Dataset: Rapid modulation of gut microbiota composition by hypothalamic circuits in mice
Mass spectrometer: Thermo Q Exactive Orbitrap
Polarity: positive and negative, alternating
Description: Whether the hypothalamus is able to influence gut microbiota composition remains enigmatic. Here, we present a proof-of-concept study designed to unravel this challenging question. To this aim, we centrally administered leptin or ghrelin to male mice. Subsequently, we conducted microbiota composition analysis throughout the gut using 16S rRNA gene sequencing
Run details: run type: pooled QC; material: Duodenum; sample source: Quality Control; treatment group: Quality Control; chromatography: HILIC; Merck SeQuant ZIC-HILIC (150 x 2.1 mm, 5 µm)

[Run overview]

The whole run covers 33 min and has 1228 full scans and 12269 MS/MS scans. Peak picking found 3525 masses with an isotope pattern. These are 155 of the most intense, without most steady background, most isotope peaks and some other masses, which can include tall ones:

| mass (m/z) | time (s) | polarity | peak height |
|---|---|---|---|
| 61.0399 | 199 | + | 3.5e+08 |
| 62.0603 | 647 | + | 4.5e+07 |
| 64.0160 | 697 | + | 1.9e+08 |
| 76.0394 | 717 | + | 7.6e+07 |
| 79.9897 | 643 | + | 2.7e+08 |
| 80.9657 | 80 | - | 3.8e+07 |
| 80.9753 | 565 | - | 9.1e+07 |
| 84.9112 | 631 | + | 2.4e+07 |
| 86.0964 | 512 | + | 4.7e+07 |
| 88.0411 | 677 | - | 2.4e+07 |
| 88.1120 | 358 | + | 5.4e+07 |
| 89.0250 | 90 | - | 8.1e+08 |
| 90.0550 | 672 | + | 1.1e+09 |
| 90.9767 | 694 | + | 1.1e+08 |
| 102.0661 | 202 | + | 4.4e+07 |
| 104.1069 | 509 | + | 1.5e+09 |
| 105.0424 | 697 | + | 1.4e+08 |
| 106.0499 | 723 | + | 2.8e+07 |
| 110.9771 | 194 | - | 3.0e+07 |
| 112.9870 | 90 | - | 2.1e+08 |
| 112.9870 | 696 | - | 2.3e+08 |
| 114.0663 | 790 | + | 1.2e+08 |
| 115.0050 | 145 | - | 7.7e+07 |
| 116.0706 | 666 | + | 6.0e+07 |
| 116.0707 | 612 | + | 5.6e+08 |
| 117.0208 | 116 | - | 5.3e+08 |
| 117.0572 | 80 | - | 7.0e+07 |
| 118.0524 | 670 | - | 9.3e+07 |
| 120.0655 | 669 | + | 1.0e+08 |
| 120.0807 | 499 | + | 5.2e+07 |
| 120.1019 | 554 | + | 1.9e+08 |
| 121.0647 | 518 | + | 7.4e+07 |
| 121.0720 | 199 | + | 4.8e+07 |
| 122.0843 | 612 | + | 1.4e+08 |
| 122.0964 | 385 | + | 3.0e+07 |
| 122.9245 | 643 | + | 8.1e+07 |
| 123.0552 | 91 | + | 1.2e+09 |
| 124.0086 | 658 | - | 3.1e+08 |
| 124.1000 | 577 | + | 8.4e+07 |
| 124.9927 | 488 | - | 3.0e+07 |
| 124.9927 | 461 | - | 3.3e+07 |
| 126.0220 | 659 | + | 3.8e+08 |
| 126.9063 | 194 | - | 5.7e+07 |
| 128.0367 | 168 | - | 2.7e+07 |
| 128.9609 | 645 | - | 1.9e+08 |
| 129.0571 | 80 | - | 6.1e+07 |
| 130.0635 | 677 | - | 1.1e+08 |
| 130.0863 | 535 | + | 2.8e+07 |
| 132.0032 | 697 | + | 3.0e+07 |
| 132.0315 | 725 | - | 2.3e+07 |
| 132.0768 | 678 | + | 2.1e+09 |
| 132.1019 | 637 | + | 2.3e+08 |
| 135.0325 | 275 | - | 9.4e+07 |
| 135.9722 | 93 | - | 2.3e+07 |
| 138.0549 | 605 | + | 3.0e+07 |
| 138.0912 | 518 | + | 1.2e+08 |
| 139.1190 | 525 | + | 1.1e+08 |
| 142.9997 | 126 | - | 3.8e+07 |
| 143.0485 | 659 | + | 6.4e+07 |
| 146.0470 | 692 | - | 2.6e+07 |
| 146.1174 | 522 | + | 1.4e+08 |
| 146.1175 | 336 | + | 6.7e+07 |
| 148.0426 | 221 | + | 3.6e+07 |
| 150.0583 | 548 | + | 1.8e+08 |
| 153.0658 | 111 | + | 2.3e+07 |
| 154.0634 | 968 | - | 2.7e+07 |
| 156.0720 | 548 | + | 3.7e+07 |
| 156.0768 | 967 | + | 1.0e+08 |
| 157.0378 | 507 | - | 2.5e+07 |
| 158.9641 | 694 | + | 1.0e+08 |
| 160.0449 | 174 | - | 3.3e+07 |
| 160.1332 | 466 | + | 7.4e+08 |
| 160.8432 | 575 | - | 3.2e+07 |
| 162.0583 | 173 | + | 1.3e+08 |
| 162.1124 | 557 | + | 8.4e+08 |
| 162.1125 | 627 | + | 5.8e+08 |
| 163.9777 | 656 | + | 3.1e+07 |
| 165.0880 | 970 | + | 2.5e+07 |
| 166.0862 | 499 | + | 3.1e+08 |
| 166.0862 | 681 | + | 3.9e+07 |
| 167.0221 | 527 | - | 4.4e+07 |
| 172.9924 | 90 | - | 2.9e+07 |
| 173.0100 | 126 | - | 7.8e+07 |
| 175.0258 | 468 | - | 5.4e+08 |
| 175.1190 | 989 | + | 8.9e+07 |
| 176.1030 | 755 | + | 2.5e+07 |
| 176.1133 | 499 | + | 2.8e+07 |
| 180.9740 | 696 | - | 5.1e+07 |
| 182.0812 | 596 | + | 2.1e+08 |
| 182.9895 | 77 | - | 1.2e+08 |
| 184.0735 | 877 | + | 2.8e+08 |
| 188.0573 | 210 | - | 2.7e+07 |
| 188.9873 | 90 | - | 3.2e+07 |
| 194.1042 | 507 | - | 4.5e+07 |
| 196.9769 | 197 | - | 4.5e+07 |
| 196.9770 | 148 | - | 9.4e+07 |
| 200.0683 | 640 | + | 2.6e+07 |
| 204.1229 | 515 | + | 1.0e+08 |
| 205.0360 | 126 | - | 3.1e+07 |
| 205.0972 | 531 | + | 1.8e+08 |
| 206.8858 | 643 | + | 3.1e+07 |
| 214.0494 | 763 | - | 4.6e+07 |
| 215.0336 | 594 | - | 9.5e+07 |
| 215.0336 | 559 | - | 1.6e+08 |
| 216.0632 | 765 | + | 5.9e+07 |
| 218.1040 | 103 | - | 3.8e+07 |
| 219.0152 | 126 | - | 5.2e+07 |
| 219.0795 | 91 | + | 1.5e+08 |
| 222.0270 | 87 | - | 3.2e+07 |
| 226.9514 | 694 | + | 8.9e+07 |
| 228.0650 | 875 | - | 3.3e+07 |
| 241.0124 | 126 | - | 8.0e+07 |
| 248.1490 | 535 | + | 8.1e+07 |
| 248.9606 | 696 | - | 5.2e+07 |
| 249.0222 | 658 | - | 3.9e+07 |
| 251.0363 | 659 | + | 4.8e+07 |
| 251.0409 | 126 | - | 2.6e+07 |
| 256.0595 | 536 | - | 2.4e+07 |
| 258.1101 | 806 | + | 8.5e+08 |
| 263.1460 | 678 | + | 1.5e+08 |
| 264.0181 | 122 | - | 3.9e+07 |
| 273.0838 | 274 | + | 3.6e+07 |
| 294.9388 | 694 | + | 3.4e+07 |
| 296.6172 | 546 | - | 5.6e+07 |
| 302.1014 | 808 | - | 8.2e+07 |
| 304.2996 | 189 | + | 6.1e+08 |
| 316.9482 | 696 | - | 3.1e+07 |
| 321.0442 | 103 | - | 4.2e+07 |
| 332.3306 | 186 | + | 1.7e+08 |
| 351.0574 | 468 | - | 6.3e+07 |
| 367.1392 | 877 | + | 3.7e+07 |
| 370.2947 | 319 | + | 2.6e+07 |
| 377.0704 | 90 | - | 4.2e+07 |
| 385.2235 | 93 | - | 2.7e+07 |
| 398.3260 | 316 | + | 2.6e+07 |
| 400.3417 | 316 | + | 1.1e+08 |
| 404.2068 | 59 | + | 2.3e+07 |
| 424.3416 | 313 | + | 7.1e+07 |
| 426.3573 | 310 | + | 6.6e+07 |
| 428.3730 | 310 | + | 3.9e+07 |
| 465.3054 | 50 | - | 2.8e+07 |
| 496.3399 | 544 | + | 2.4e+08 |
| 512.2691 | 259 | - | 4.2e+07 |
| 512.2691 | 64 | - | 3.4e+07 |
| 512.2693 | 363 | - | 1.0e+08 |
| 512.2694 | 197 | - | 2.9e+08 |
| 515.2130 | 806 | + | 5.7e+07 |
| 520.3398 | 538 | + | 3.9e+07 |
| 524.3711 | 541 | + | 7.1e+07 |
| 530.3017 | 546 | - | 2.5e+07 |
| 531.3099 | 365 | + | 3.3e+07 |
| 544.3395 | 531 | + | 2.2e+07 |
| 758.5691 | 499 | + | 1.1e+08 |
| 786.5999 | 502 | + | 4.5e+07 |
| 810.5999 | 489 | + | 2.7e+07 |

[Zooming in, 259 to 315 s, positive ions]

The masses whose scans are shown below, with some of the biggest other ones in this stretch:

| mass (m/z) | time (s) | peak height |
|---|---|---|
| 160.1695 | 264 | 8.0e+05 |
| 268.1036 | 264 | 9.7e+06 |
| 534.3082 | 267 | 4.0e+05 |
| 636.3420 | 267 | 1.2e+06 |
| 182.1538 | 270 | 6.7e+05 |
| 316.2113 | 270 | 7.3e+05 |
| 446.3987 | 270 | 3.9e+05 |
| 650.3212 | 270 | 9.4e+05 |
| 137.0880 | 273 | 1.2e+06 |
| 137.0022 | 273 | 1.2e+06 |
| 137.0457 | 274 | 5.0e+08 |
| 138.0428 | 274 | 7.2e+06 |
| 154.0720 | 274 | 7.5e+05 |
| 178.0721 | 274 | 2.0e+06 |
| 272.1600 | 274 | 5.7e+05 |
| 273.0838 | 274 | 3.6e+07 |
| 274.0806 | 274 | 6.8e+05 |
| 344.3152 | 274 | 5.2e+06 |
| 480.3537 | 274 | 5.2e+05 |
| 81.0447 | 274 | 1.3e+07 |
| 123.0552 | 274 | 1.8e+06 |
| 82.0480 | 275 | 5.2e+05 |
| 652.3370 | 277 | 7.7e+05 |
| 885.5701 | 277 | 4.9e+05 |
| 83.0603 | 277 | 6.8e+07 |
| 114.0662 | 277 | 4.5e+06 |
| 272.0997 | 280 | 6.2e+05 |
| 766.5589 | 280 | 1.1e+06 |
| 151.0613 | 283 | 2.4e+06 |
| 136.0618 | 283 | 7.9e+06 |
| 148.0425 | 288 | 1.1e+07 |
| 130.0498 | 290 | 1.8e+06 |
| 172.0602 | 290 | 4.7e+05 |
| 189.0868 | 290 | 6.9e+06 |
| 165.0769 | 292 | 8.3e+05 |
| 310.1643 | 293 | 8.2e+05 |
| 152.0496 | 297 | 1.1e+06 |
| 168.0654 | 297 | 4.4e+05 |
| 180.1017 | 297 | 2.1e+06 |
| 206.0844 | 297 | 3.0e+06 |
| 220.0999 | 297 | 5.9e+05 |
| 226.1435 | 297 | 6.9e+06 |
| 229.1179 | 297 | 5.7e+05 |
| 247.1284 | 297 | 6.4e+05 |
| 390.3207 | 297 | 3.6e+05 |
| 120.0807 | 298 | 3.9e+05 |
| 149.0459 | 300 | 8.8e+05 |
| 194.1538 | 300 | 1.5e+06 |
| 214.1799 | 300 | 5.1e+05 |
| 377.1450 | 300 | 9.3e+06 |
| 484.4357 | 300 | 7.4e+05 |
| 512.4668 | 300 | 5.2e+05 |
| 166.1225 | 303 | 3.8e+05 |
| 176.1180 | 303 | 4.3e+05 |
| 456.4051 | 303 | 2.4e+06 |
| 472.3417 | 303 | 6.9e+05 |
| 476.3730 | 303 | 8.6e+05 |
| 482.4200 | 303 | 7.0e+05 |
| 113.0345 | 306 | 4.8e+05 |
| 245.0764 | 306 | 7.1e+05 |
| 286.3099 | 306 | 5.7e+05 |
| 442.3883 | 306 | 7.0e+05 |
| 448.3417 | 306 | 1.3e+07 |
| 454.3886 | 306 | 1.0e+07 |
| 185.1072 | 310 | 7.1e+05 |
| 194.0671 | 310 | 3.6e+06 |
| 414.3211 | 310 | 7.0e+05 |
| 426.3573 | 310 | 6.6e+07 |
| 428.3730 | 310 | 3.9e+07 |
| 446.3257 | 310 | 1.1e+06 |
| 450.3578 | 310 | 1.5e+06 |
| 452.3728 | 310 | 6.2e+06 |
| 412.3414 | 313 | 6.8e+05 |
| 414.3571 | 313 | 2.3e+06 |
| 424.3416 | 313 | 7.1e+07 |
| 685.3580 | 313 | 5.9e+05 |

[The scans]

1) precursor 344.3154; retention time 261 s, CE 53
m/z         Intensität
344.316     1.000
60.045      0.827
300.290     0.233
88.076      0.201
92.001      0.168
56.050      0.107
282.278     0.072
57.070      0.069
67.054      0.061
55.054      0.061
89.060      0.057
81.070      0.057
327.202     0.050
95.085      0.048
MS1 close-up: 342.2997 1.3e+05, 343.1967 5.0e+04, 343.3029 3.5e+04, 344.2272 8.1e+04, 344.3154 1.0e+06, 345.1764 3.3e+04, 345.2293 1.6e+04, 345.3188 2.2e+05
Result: Tentative composition C20H42NO3+. Confidence 0.74.
Fragment ions: 344.316 C20H42NO3+ (precursor) | 300.290 C18H38NO2+ | 95.085 C7H11+ | 88.076 C4H10NO+ | 81.070 C6H9+ | 67.054 C5H7+ | 60.045 C2H6NO+ | 57.070 C4H9+ | 56.050 C3H6N+ | 55.054 C4H7+
Chance of each structure for C20H41NO3 [M+H]+: 4-(hydroxymethyl)-2-methyl-6-tetradecyl-1,3-oxazinan-5-ol, CCCCCCCCCCCCCCC1OC(C)NC(CO)C1O (0.07) | something else (0.93)

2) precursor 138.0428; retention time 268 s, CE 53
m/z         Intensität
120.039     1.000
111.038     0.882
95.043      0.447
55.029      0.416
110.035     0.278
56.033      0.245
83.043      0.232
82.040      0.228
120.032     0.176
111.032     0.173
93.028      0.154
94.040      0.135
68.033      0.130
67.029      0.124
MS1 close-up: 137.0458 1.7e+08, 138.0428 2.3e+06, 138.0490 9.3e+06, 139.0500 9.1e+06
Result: Low-mass fragments fit 110.035 C4H4N3O+, 94.040 C4H4N3+, 82.040 C3H4N3+, 67.029 C3H3N2+, 55.029 C2H3N2+. Formula: undetermined. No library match. The spectrum may be mixed.

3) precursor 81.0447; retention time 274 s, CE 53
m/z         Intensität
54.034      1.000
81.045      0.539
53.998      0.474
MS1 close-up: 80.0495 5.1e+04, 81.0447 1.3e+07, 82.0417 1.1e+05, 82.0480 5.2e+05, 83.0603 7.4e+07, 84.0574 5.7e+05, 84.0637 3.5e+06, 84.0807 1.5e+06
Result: Ion C4H5N2+, likely [M+H]+ of C4H4N2; structure open. Confidence 0.88.
Fragment ions: 81.045 C4H5N2+ (precursor) | 54.034 C3H4N+
Chance of each structure for C4H4N2 [M+H]+: Pyrimidine, c1cncnc1 (0.29) | Pyridazine, c1ccnnc1 (0.07) | Pyrazine, c1cnccn1 (0.07) | something else (0.57)

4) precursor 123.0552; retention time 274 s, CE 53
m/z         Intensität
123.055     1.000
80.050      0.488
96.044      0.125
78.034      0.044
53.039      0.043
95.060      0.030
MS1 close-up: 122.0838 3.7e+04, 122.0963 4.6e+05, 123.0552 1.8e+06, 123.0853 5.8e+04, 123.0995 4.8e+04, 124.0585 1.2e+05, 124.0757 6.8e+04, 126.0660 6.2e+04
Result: Likely Nicotinamide, NC(=O)c1cccnc1 or a close isomer (C6H6N2O, [M+H]+). Confidence 0.77. Class: Pyridines and derivatives.
Fragment ions: 123.055 C6H7N2O+ (precursor) | 96.044 C5H6NO+ | 95.060 C5H7N2+ | 80.050 C5H6N+ | 78.034 C5H4N+ | 53.039 C4H5+
Chance of each structure for C6H6N2O [M+H]+: Nicotinamide, NC(=O)c1cccnc1 (0.45) | something else (0.55)

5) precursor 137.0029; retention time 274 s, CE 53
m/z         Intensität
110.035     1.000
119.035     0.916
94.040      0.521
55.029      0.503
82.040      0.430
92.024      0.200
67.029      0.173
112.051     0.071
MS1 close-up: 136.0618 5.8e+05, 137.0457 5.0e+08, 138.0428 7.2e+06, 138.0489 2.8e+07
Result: Low-mass fragments fit 92.024 C4H2N3+, 55.029 C2H3N2+. Formula: undetermined. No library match. The spectrum may be mixed.

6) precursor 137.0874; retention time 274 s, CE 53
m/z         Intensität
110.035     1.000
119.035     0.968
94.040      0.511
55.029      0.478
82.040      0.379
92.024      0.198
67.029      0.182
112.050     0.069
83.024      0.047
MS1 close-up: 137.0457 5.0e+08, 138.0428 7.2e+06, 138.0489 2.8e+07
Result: Formula: undetermined. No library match. The spectrum may be mixed.

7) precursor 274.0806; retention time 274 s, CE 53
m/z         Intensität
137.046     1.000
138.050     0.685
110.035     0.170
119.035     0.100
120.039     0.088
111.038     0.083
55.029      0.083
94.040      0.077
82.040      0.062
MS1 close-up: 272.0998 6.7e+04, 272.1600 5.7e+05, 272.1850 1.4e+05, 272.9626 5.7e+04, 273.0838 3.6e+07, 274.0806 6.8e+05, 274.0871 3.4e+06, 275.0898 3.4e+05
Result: Low-mass fragments fit 137.046 C5H5N4O+, 119.035 C5H3N4+, 110.035 C4H4N3O+, 94.040 C4H4N3+, 82.040 C3H4N3+, 55.029 C2H3N2+. Formula: undetermined. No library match. The spectrum may be mixed.

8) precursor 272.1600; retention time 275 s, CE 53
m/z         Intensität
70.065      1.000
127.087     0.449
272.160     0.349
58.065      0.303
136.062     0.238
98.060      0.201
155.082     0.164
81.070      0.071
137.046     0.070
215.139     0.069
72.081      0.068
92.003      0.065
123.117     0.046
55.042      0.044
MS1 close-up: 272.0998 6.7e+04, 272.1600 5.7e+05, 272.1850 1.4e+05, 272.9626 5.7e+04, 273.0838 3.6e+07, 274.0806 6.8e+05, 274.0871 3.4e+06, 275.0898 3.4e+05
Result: [M+H]+ of C12H21N3O4; a weak lead is Gly-Pro-Val, CC(C)C(NC(=O)C1CCCN1C(=O)CN)C(=O)O or something close to it. Confidence 0.54.
Fragment ions: 272.160 C12H22N3O4+ (precursor) | 215.139 C10H19N2O3+ | 155.082 C7H11N2O2+ | 127.087 C6H11N2O+ | 123.117 C9H15+ | 98.060 C5H8NO+ | 81.070 C6H9+ | 72.081 C4H10N+ | 70.065 C4H8N+ | 58.065 C3H8N+

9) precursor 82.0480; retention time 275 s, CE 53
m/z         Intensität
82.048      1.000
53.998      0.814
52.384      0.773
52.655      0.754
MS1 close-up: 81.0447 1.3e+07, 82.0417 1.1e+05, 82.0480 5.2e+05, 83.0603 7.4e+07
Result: Composition C4H5N2+; not identified further. The selected precursor is its M+1 isotope peak.

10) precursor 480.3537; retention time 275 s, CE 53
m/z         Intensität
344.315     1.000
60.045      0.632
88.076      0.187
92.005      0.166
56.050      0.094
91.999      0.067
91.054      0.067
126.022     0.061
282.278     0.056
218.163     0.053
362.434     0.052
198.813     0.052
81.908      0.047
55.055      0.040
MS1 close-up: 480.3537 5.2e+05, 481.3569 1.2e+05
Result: Ranked ion formulas (unconfirmed): C24H50NO8+ 0.58. Assuming C24H50NO8+: peaks explained: 344.315 C20H42NO3+, 91.054 C7H7+, 55.055 C4H7+. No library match.

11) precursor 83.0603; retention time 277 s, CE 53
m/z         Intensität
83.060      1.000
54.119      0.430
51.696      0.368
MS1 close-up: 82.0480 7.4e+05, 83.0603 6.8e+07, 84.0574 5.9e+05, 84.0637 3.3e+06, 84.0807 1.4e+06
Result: Composition C4H7N2+; not identified further. This scan alone may not settle the call.

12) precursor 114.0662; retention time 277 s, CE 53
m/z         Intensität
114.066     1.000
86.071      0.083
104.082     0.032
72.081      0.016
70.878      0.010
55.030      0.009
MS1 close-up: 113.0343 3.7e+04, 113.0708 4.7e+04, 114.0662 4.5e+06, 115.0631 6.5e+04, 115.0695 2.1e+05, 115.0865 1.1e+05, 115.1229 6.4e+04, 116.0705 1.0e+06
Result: Ion C4H8N3O+, likely [M+H]+ of C4H7N3O; structure open. Confidence 0.89.
Fragment ions: 114.066 C4H8N3O+ (precursor) | 86.071 C3H8N3+ | 55.030 C2H3N2+
Chance of each structure for C4H7N3O [M+H]+: Creatinine, Cn1cc(O)nc1N (0.12) | something else (0.88)

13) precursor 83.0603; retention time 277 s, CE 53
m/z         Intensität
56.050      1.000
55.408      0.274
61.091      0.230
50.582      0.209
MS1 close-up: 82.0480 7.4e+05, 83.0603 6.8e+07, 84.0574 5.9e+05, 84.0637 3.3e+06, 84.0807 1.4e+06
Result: Ion C4H7N2+, likely [M+H]+ of C4H6N2; structure open. This scan alone may not settle the call. Confidence 0.71.
Fragment ions: 56.050 C3H6N+
Chance of each structure for C4H6N2 [M+H]+: Fomepizole, Cc1cn[nH]c1 (0.33) | 1-Methylimidazole, Cn1ccnc1 (0.06) | something else (0.61)

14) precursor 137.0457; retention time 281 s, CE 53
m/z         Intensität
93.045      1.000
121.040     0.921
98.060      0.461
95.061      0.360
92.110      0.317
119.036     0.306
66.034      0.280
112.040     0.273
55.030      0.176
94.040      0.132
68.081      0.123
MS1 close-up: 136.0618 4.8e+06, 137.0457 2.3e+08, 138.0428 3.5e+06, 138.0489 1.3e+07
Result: Ion C5H5N4O+, likely [M+H]+ of C5H4N4O; structure open. Some main peaks are unassigned, so the spectrum may be mixed.

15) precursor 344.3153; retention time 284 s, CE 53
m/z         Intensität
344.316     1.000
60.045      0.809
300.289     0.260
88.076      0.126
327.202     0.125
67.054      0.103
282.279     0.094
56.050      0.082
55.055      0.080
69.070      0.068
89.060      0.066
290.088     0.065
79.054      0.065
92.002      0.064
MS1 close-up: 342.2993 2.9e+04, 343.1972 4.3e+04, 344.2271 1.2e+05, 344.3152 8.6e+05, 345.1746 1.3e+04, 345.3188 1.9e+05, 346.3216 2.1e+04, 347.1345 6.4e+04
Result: Tentative composition C20H42NO3+. Confidence 0.74.
Fragment ions: 344.316 C20H42NO3+ (precursor) | 300.289 C18H38NO2+ | 282.279 C18H36NO+ | 88.076 C4H10NO+ | 79.054 C6H7+ | 69.070 C5H9+ | 67.054 C5H7+ | 60.045 C2H6NO+ | 56.050 C3H6N+ | 55.055 C4H7+
Chance of each structure for C20H41NO3 [M+H]+: 4-(hydroxymethyl)-2-methyl-6-tetradecyl-1,3-oxazinan-5-ol, CCCCCCCCCCCCCCC1OC(C)NC(CO)C1O (0.07) | something else (0.93)

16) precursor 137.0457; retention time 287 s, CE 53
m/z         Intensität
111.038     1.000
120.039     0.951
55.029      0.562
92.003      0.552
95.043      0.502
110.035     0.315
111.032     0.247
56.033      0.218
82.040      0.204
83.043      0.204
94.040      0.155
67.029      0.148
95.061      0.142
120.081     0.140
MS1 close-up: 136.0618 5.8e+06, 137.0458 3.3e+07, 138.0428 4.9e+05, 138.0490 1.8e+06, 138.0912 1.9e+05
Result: Ion C5H5N4O+, likely [M+H]+ of C5H4N4O; structure open. Some main peaks are unassigned, so the spectrum may be mixed.

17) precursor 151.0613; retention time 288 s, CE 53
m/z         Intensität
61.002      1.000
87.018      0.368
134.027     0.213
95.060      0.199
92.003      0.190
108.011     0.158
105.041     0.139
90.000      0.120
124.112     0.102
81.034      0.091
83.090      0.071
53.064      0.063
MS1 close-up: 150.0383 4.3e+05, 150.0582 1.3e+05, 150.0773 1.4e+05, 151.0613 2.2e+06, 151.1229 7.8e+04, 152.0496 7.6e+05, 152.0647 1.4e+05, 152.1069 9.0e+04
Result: Composition C6H7N4O+; not identified further. This scan alone may not settle the call. Some main peaks are unassigned, so the spectrum may be mixed.

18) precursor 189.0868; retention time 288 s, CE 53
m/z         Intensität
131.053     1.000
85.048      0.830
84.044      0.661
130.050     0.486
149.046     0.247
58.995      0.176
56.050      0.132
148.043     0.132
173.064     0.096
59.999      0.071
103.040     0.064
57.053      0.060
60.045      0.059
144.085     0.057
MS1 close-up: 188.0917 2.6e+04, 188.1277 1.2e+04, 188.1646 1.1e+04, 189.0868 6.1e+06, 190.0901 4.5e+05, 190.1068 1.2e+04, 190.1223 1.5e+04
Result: Composition C7H13N2O4+; not identified further. Some main peaks are unassigned, so the spectrum may be mixed.

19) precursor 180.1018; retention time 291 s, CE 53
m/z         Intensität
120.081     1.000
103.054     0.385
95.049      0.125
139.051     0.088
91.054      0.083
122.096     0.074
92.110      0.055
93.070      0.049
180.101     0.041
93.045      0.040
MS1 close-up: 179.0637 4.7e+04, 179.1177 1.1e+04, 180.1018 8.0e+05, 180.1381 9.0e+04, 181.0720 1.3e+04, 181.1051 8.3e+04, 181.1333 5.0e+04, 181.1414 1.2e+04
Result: Ion C10H14NO2+, likely [M+H]+ of C10H13NO2; structure open. Confidence 0.98.
Fragment ions: 180.101 C10H14NO2+ (precursor) | 122.096 C8H12N+ | 120.081 C8H10N+ | 103.054 C8H7+ | 95.049 C6H7O+ | 93.070 C7H9+ | 91.054 C7H7+
Chance of each structure for C10H13NO2 [M+H]+: Methyl l-phenylalaninate, COC(=O)C(N)Cc1ccccc1 (0.38) | something else (0.62)

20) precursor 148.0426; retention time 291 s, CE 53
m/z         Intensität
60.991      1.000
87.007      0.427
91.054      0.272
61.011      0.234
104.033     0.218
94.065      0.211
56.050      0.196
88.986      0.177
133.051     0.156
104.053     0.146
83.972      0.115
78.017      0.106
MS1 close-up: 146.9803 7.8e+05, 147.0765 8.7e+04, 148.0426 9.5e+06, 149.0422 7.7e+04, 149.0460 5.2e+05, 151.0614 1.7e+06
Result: Composition C5H10NO2S+; not identified further. This scan alone may not settle the call. Some main peaks are unassigned, so the spectrum may be mixed.

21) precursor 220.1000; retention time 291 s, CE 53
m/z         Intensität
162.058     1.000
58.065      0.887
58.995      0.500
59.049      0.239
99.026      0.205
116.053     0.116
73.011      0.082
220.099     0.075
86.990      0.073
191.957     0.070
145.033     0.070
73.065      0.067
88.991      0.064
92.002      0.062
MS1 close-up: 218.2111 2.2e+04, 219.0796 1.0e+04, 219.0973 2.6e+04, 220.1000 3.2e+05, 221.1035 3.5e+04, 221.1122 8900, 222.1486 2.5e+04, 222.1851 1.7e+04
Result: Ion C9H18NO3S+, likely [M+H]+ of C9H17NO3S; structure open. Confidence 0.95. Class: Carboxylic acids and derivatives.
Fragment ions: 220.099 C9H18NO3S+ (precursor) | 162.058 C6H12NO2S+ | 116.053 C5H10NS+ | 99.026 C5H7S+ | 86.990 C3H3OS+ | 73.065 C4H9O+ | 73.011 C3H5S+ | 59.049 C3H7O+ | 58.995 C2H3S+ | 58.065 C3H8N+

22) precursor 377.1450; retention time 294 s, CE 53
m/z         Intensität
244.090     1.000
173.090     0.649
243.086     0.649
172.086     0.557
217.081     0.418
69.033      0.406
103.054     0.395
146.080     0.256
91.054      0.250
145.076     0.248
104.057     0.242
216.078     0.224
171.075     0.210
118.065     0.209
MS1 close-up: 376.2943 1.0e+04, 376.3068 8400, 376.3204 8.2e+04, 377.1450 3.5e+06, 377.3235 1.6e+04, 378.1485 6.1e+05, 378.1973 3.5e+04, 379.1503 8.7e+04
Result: Composition C17H21N4O6+; not identified further. Confidence 0.99.
Fragment ions: 243.086 C11H15O6+ | 216.078 C11H10N3O2+ | 172.086 C10H10N3+ | 145.076 C9H9N2+ | 118.065 C8H8N+ | 103.054 C8H7+ | 91.054 C7H7+ | 69.033 C4H5O+

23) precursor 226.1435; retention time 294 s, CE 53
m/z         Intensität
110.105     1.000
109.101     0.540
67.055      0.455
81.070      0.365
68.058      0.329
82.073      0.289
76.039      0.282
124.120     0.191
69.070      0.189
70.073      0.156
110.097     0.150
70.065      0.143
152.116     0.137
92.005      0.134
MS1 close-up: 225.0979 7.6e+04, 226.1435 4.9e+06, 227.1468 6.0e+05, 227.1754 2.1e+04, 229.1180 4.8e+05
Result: Tentative composition C12H20NO3+. Some main peaks are unassigned, so the spectrum may be mixed.

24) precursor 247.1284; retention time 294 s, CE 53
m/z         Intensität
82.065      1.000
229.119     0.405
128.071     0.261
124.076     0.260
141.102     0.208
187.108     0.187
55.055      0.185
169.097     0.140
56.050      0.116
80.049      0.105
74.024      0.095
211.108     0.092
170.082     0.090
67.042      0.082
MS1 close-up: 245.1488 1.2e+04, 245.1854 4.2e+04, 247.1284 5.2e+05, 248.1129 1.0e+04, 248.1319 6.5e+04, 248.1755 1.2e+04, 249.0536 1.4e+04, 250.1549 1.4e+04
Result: Ion C10H19N2O5+, likely [M+H]+ of C10H18N2O5; structure open. Confidence 1.00. Class: Carboxylic acids and derivatives.
Fragment ions: 229.119 C10H17N2O4+ | 211.108 C10H15N2O3+ | 187.108 C8H15N2O3+ | 170.082 C8H12NO3+ | 169.097 C8H13N2O2+ | 141.102 C7H13N2O+ | 128.071 C6H10NO2+ | 124.076 C7H10NO+ | 82.065 C5H8N+ | 80.049 C5H6N+ | 74.024 C2H4NO2+ | 56.050 C3H6N+ | 55.055 C4H7+
Chance of each structure for C10H18N2O5 [M+H]+: CC(=O)NCC(O)CCC(NC(C)=O)C(=O)O (in silico) (0.13) | something else (0.87)

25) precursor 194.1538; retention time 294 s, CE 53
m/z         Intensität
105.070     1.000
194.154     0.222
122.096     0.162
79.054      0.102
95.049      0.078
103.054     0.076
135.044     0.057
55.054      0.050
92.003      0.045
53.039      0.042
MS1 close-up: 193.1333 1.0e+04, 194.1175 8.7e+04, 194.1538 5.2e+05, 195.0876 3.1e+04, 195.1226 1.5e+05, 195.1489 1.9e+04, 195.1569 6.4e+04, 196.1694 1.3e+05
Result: Ion C12H20NO+, likely [M+H]+ of C12H19NO; structure open. Confidence 0.99.
Fragment ions: 194.154 C12H20NO+ (precursor) | 122.096 C8H12N+ | 105.070 C8H9+ | 103.054 C8H7+ | 95.049 C6H7O+ | 79.054 C6H7+ | 55.054 C4H7+ | 53.039 C4H5+
Chance of each structure for C12H19NO [M+H]+: 2-methyl-2-(2-phenylethylamino)propan-1-ol, CC(C)(CO)NCCc1ccccc1 (in silico) (0.16) | something else (0.84)

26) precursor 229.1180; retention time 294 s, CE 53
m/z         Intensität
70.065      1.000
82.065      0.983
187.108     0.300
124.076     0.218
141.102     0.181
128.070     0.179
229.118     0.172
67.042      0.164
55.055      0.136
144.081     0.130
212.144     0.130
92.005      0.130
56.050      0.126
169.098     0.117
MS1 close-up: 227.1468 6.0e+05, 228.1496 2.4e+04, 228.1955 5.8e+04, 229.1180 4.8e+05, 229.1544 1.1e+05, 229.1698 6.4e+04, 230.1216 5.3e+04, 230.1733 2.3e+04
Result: Elutes with scan 24, and the two masses fit one molecule, C10H18N2O5, as [M+H]+ there and [M+H-H2O]+ here. The ion is then C10H17N2O4+.
Fragment ions: 229.118 C10H17N2O4+ (precursor) | 187.108 C8H15N2O3+ | 169.098 C8H13N2O2+ | 141.102 C7H13N2O+ | 128.070 C6H10NO2+ | 124.076 C7H10NO+ | 82.065 C5H8N+ | 70.065 C4H8N+ | 56.050 C3H6N+ | 55.055 C4H7+

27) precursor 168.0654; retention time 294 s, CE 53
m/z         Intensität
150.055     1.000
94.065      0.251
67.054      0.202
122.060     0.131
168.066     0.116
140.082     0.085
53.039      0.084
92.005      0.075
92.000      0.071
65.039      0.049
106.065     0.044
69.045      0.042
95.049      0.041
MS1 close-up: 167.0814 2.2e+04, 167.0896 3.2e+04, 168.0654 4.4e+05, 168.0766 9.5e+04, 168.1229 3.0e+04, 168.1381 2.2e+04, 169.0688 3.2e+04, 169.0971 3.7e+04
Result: Ion C8H10NO3+, likely [M+H]+ of C8H9NO3; structure open. Confidence 0.97.
Fragment ions: 168.066 C8H10NO3+ (precursor) | 150.055 C8H8NO2+ | 122.060 C7H8NO+ | 106.065 C7H8N+ | 95.049 C6H7O+ | 94.065 C6H8N+ | 67.054 C5H7+ | 65.039 C5H5+ | 53.039 C4H5+
Chance of each structure for C8H9NO3 [M+H]+: Pyridoxal, Cc1ncc(CO)c(C=O)c1O (0.10) | something else (0.90)

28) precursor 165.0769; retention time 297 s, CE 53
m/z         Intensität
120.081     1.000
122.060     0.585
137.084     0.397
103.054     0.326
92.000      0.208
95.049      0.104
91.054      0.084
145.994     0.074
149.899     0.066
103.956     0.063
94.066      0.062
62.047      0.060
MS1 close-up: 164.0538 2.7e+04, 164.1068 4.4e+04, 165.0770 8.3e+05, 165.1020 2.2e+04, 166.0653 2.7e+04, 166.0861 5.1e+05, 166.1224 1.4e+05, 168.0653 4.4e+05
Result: Composition C7H9N4O+; not identified further. This scan alone may not settle the call. Some main peaks are unassigned, so the spectrum may be mixed.

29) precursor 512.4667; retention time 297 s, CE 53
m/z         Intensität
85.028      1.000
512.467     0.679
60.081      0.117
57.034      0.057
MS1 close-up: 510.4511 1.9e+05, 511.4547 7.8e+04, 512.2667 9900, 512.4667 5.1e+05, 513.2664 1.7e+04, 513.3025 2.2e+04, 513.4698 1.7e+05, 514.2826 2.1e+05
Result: Composition C31H62NO4+; not identified further. Confidence 1.00. Class: Fatty Acyls.
Fragment ions: 512.467 C31H62NO4+ (precursor) | 85.028 C4H5O2+ | 60.081 C3H10N+ | 57.034 C3H5O+

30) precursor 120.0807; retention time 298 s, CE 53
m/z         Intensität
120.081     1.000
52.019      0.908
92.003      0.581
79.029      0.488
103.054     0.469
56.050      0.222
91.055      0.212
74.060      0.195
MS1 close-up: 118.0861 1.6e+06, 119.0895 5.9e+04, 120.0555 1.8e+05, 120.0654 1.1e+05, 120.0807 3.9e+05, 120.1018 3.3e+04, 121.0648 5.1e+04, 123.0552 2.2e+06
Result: Composition C8H10N+; not identified further. Possibly formed in the source. Confidence 0.97.
Fragment ions: 120.081 C8H10N+ (precursor) | 103.054 C8H7+ | 91.055 C7H7+ | 56.050 C3H6N+ | 52.019 C3H2N+

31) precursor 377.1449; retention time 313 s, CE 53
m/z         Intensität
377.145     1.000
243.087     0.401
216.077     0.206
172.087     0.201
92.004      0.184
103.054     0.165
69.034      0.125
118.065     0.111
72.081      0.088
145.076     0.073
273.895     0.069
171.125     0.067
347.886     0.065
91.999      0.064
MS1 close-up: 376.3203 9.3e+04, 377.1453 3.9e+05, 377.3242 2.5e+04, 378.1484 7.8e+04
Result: [M+H]+ of C17H20N4O6; a weak lead is Riboflavin, Cc1cc2nc3c(=O)[nH]c(=O)nc-3n(CC(O)C(O)C(O)CO)c2cc1C or something close to it. Confidence 0.57. Class: Pteridines and derivatives.
Fragment ions: 377.145 C17H21N4O6+ (precursor) | 216.077 C11H10N3O2+ | 172.087 C10H10N3+ | 145.076 C9H9N2+ | 118.065 C8H8N+ | 103.054 C8H7+ | 72.081 C4H10N+ | 69.034 C4H5O+
Chance of each structure for C17H20N4O6 [M+H]+: Riboflavin, Cc1cc2nc3c(=O)[nH]c(=O)nc-3n(CC(O)C(O)C(O)CO)c2cc1C (0.33) | Cc1ccc2c(nc3c(=O)[nH]c(=O)nc-3n2CC(O)C(O)C(O)CO)c1C (0.06) | something else (0.61)

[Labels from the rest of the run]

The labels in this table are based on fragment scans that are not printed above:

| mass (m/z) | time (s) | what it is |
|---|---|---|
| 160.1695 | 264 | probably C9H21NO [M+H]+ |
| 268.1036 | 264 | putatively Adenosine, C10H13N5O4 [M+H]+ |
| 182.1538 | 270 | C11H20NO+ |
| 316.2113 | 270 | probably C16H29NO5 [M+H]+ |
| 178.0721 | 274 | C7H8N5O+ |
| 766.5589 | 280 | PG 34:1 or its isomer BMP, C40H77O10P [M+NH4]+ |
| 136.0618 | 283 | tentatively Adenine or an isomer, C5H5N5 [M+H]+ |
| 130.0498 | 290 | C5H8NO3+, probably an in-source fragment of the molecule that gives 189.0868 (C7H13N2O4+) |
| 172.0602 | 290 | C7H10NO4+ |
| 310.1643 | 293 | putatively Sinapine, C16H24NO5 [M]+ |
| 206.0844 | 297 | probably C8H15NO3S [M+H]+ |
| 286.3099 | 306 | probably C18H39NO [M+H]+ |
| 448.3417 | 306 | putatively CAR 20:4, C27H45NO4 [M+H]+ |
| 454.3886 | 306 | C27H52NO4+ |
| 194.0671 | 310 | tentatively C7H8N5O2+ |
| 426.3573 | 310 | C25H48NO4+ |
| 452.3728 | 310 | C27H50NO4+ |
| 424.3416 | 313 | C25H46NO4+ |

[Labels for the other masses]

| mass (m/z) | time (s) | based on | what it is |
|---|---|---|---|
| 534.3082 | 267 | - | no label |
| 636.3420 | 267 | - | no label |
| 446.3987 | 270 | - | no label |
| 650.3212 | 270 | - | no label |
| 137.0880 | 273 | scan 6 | no label |
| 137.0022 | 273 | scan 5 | no label |
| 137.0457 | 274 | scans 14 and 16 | probably C5H4N4O [M+H]+ (the spectrum may be mixed) |
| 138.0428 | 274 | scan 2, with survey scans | probably an isotope peak of 137.0457 |
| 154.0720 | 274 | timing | probably [M+NH4]+ of the molecule that gives 137.0457 (C5H4N4O) |
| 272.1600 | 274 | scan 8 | tentatively Gly-Pro-Val or an isomer, C12H21N3O4 [M+H]+ |
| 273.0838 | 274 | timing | probably [2M+H]+ of the molecule that gives 137.0457 (C5H4N4O) |
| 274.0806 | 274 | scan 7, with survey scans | probably an isotope peak of 273.0838 |
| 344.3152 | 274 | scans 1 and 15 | tentatively C20H42NO3+ |
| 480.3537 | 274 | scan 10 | no label |
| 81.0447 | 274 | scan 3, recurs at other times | probably C4H4N2 [M+H]+ (perhaps background, or a peak's tail) |
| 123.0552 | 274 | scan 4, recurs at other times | likely Nicotinamide or an isomer, C6H6N2O [M+H]+ (perhaps background, or a peak's tail) |
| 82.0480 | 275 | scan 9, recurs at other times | perhaps an isotope peak of C4H5N2+ (perhaps background, or a peak's tail) |
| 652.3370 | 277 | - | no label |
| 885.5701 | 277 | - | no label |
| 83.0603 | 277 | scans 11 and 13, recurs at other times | probably C4H6N2 [M+H]+ (perhaps background, or a peak's tail) |
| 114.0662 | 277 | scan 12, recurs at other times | probably C4H7N3O [M+H]+ (perhaps background, or a peak's tail) |
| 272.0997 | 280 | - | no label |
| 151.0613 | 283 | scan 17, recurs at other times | probably C6H7N4O+ (the spectrum may be mixed) (perhaps background, or a peak's tail) |
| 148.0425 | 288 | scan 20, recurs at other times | probably C5H10NO2S+ (the spectrum may be mixed) (perhaps background, or a peak's tail) |
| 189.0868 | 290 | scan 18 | probably C7H13N2O4+ (the spectrum may be mixed) |
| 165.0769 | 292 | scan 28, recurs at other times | probably C7H9N4O+ (the spectrum may be mixed) (perhaps background, or a peak's tail) |
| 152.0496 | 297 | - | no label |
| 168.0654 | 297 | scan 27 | probably C8H9NO3 [M+H]+ |
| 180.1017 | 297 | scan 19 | probably C10H13NO2 [M+H]+ |
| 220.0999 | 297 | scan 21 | probably C9H17NO3S [M+H]+ |
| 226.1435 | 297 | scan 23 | tentatively C12H20NO3+ (the spectrum may be mixed) |
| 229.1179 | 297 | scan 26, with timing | probably [M+H-H2O]+ of the molecule that gives 247.1284 (C10H18N2O5) |
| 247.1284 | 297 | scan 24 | probably C10H18N2O5 [M+H]+ |
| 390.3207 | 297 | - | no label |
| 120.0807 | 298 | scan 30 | probably C8H10N+ |
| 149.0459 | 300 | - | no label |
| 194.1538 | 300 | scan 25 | probably C12H19NO [M+H]+ |
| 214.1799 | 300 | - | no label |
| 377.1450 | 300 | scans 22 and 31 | tentatively Riboflavin or an isomer, C17H20N4O6 [M+H]+ |
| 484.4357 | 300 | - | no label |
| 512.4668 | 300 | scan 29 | C31H62NO4+ |
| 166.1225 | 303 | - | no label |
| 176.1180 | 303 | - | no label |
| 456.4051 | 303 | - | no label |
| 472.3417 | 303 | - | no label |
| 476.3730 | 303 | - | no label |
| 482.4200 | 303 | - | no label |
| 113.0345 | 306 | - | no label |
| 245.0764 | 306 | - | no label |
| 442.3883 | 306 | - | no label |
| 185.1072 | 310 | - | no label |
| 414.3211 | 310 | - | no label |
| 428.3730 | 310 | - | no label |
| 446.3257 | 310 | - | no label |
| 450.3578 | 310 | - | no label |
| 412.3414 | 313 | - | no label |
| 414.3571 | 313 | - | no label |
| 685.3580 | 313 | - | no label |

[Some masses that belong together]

- At 274 s, 3 masses probably come from one molecule, C5H4N4O: 137.0457 [M+H]+, 154.0720 [M+NH4]+ and 273.0838 [2M+H]+.
- At 297 s, 2 masses probably come from one molecule, C10H18N2O5: 247.1284 [M+H]+ and 229.1179 [M+H-H2O]+.